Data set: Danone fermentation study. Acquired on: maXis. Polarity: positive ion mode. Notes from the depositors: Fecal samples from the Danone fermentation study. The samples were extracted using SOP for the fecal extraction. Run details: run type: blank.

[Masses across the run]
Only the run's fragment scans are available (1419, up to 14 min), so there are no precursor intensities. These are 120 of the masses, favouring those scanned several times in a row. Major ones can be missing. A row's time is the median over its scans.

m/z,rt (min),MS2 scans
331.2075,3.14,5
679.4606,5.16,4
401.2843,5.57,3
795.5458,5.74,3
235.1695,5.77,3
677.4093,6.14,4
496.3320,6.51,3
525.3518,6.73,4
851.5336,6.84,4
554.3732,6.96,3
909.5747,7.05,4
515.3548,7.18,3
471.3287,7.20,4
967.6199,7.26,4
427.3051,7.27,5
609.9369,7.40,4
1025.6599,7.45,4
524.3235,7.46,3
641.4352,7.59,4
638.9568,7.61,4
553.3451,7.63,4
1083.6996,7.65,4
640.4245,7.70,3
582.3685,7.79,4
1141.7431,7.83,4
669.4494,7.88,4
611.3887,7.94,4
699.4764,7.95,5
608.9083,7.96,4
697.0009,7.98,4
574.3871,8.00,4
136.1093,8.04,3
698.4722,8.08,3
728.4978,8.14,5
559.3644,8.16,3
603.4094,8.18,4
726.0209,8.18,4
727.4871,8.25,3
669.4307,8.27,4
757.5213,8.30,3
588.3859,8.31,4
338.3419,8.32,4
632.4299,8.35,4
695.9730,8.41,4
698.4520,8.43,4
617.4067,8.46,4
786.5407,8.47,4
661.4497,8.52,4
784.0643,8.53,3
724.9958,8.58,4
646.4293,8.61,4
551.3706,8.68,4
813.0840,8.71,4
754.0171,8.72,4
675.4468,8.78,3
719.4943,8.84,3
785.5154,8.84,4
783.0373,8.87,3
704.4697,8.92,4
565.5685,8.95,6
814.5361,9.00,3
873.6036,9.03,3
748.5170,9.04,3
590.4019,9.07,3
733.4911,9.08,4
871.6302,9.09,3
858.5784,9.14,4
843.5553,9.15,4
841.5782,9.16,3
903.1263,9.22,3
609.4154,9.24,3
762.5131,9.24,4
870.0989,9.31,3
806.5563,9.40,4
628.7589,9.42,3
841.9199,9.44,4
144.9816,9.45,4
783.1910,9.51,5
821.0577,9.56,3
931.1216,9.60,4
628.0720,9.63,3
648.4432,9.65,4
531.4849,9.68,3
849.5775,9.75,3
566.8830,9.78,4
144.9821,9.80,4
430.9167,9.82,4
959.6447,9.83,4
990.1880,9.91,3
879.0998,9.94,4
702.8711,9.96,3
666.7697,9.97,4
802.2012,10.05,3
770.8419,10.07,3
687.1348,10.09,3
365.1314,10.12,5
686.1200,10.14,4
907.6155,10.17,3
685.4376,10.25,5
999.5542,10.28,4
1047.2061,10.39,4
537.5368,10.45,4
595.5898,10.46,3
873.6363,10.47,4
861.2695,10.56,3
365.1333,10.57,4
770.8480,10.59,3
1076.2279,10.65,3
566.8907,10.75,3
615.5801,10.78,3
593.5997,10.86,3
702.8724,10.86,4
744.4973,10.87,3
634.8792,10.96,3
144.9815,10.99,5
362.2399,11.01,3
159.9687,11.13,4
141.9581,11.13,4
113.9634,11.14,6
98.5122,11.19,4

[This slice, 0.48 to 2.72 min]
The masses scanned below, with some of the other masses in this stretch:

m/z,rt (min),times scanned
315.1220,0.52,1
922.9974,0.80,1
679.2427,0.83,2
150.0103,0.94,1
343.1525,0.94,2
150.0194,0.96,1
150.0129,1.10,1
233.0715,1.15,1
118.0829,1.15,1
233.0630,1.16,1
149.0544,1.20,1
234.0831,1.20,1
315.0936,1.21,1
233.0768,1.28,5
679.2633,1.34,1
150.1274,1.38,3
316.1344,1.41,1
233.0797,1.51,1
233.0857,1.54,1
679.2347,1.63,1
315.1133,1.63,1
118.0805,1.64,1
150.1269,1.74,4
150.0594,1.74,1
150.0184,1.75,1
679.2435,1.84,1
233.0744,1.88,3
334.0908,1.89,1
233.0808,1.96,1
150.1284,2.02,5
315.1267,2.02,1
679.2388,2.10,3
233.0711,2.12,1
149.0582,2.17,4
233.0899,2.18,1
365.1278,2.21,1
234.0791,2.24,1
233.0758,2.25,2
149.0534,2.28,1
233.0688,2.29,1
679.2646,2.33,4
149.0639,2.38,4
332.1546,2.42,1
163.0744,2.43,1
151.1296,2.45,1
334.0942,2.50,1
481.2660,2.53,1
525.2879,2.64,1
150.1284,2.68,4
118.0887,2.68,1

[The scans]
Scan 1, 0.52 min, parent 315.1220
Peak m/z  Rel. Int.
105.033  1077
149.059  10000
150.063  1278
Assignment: [M+H]+ of C18H18O5; best candidate, uncertain: Diethylene glycol dibenzoate, O=C(OCCOCCOC(=O)c1ccccc1)c1ccccc1.
Annotated peaks: 149.059 C9H9O2+; 105.033 C7H5O+
Structure candidates for C18H18O5 [M+H]+, most likely first: Diethylene glycol dibenzoate, O=C(OCCOCCOC(=O)c1ccccc1)c1ccccc1: 0.62; none of these: 0.38

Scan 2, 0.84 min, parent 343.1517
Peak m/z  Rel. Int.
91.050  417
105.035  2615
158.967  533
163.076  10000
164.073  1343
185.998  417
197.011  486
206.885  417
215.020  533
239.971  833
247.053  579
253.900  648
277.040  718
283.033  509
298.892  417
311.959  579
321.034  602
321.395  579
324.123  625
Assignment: Best ion formula, uncertain: C20H23O5+. A better scan would help confirm this.

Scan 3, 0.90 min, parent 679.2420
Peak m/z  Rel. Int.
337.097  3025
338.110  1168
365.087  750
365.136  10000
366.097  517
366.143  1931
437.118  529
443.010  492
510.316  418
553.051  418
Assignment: Best ion formula, uncertain: C35H35N8O5S+. A better scan would help confirm this.
Structure candidates for C35H34N8O5S [M+H]+, most likely first: [C-]#[N+]C(=Cc1cc2c(s1)-c1ccc(N(C)CCOC(=O)NCc3ccc(COc4nc(N)nc5nc[nH]c45)cc3)cc1C2(C)C)C(=O)OC: 0.19; COC(=O)C(C#N)=Cc1cc2c(s1)-c1ccc(N(C)CCOC(=O)NCc3ccc(COc4nc(N)nc5nc[nH]c45)cc3)cc1C2(C)C: 0.10; none of these: 0.71

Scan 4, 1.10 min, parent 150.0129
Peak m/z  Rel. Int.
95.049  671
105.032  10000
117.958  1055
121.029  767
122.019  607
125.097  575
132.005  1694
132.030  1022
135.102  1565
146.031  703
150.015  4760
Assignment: Unknown.

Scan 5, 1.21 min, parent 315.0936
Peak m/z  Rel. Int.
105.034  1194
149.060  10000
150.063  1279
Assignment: Candidate ion formulas, none certain: C11H15N4O7+, score 0.36.

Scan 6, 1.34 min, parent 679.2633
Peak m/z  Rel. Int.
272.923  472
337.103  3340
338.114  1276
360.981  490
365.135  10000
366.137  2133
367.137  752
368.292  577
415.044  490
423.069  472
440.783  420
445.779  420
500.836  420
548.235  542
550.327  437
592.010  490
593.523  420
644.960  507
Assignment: Candidate ion formulas, none certain: C37H40N2NaO9+, score 0.10.

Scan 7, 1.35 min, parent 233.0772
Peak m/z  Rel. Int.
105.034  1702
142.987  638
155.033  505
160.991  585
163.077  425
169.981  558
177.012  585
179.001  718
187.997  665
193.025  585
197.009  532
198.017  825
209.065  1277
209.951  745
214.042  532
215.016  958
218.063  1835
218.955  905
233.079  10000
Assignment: Best ion formula, uncertain: C11H14NaO4+. A better scan would help confirm this.

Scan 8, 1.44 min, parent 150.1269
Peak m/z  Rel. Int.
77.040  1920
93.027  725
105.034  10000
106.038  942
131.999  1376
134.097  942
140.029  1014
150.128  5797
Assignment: Best ion formula, uncertain: C10H16N+.

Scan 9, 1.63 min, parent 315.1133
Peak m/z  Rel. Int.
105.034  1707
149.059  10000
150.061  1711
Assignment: Candidate ion formulas, none certain: C20H15N2O2+, score 0.34.

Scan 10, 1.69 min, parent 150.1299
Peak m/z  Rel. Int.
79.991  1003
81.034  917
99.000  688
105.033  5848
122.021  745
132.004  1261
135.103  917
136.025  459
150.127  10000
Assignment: Best ion formula, uncertain: C10H16N+.

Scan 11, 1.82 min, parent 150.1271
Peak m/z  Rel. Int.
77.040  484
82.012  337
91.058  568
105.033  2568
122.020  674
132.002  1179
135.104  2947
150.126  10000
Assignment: Best ion formula, uncertain: C10H16N+. A better scan would help confirm this.

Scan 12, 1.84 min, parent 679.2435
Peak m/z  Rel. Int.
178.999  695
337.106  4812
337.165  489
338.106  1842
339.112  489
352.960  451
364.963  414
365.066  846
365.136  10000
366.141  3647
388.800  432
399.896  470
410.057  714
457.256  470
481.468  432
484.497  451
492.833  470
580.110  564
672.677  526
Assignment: Best ion formula, uncertain: C35H35N8O5S+. A better scan would help confirm this.
Structure candidates for C35H34N8O5S [M+H]+, most likely first: [C-]#[N+]C(=Cc1cc2c(s1)-c1ccc(N(C)CCOC(=O)NCc3ccc(COc4nc(N)nc5nc[nH]c45)cc3)cc1C2(C)C)C(=O)OC: 0.19; COC(=O)C(C#N)=Cc1cc2c(s1)-c1ccc(N(C)CCOC(=O)NCc3ccc(COc4nc(N)nc5nc[nH]c45)cc3)cc1C2(C)C: 0.10; none of these: 0.71

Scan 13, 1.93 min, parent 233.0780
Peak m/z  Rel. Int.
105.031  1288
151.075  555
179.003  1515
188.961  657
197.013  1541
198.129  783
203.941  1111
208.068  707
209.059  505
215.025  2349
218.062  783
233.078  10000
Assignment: The ion is C11H14NaO4+. Another ion of the same compound would help confirm this.

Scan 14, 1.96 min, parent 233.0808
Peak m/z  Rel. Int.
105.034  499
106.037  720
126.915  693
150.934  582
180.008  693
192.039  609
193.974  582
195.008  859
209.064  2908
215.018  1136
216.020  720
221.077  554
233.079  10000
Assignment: Best ion formula, uncertain: C13H13O4+. A better scan would help confirm this.

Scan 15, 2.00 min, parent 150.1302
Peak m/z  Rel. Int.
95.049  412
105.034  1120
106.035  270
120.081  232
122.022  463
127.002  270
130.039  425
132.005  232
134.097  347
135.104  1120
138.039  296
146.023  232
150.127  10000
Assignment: Best ion formula, uncertain: C10H16N+.

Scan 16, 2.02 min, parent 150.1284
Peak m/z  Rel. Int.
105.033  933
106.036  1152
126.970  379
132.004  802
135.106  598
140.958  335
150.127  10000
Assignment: Best ion formula, uncertain: C10H16N+.

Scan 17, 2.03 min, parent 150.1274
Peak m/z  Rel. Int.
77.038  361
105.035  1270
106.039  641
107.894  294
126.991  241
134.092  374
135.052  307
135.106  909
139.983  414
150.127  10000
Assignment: Best ion formula, uncertain: C10H16N+. A better scan would help confirm this.

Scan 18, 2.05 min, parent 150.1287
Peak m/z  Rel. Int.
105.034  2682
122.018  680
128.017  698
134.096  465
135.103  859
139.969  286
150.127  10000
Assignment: Best ion formula, uncertain: C10H16N+.

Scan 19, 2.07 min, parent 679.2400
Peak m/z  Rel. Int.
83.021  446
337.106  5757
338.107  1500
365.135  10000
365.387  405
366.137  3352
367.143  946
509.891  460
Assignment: Best ion formula, uncertain: C35H35N8O5S+. A better scan would help confirm this.
Structure candidates for C35H34N8O5S [M+H]+, most likely first: [C-]#[N+]C(=Cc1cc2c(s1)-c1ccc(N(C)CCOC(=O)NCc3ccc(COc4nc(N)nc5nc[nH]c45)cc3)cc1C2(C)C)C(=O)OC: 0.14; COC(=O)C(C#N)=Cc1cc2c(s1)-c1ccc(N(C)CCOC(=O)NCc3ccc(COc4nc(N)nc5nc[nH]c45)cc3)cc1C2(C)C: 0.07; none of these: 0.79

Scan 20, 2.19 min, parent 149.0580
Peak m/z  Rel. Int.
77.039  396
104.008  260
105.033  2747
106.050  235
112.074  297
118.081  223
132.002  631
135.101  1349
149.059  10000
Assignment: Low-mass fragments fit 77.039 C6H5+.

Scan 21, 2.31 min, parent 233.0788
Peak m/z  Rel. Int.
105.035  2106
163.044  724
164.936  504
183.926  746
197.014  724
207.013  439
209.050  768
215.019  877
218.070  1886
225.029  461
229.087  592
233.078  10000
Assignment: The ion is C11H14NaO4+. Another ion of the same compound would help confirm this.

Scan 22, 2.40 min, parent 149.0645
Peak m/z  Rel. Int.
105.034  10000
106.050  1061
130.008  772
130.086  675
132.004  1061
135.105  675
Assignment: Unknown.

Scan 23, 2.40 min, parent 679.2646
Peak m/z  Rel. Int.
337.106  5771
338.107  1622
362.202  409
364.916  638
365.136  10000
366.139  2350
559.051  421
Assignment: Candidate ion formulas, none certain: C39H39N2O9+, score 0.09.

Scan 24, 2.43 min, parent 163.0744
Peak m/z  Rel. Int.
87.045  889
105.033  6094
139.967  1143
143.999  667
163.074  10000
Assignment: Best ion formula, uncertain: C10H11O2+.
Annotated peaks: 163.074 precursor; 105.033 C7H5O+; 87.045 C4H7O2+

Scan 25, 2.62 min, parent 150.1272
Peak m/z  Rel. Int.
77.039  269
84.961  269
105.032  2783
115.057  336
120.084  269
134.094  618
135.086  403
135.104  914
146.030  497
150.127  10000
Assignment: Best ion formula, uncertain: C10H16N+. A better scan would help confirm this.

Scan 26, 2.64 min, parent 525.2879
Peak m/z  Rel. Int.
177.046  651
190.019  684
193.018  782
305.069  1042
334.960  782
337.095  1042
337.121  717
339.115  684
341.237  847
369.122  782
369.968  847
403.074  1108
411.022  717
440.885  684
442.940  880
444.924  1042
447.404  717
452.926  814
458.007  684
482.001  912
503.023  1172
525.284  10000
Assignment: The ion is C22H46NaO12+. Another ion of the same compound would help confirm this.

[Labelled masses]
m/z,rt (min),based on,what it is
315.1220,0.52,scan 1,"tentatively Diethylene glycol dibenzoate, C18H18O5 [M+H]+, usually a lab contaminant"
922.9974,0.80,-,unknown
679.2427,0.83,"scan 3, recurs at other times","tentatively C35H35N8O5S+ (perhaps background, or a peak's tail)"
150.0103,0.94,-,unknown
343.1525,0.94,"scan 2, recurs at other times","tentatively C20H23O5+ (perhaps background, or a peak's tail)"
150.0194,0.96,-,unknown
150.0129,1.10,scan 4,unknown
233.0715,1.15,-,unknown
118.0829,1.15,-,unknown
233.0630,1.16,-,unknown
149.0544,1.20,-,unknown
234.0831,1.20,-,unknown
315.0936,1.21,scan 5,unknown
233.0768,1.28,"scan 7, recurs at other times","tentatively C11H14NaO4+ (perhaps background, or a peak's tail)"
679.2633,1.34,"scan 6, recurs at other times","unknown (perhaps background, or a peak's tail)"
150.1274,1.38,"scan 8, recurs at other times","tentatively C10H16N+ (perhaps background, or a peak's tail)"
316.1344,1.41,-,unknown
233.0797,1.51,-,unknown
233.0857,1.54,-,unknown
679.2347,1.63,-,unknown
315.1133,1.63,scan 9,unknown
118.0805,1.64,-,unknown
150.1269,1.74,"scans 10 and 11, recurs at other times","tentatively C10H16N+ (perhaps background, or a peak's tail)"
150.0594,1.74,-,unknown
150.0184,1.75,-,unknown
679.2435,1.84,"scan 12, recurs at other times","tentatively C35H35N8O5S+ (perhaps background, or a peak's tail)"
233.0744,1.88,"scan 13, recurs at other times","probably C11H14NaO4+ (perhaps background, or a peak's tail)"
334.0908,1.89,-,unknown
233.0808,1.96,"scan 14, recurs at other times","tentatively C13H13O4+ (perhaps background, or a peak's tail)"
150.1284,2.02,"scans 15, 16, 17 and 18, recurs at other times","tentatively C10H16N+ (perhaps background, or a peak's tail)"
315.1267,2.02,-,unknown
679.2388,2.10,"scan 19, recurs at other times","tentatively C35H35N8O5S+ (perhaps background, or a peak's tail)"
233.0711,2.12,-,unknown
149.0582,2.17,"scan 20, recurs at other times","unknown (perhaps background, or a peak's tail)"
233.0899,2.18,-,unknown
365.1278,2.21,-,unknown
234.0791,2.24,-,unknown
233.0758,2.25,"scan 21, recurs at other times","probably C11H14NaO4+ (perhaps background, or a peak's tail)"
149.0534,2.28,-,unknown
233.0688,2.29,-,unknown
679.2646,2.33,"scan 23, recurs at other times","unknown (perhaps background, or a peak's tail)"
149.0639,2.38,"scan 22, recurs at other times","unknown (perhaps background, or a peak's tail)"
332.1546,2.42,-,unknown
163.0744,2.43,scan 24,tentatively C10H11O2+
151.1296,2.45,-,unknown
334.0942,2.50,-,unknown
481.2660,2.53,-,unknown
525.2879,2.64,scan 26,probably C22H46NaO12+
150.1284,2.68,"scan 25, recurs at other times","tentatively C10H16N+ (perhaps background, or a peak's tail)"
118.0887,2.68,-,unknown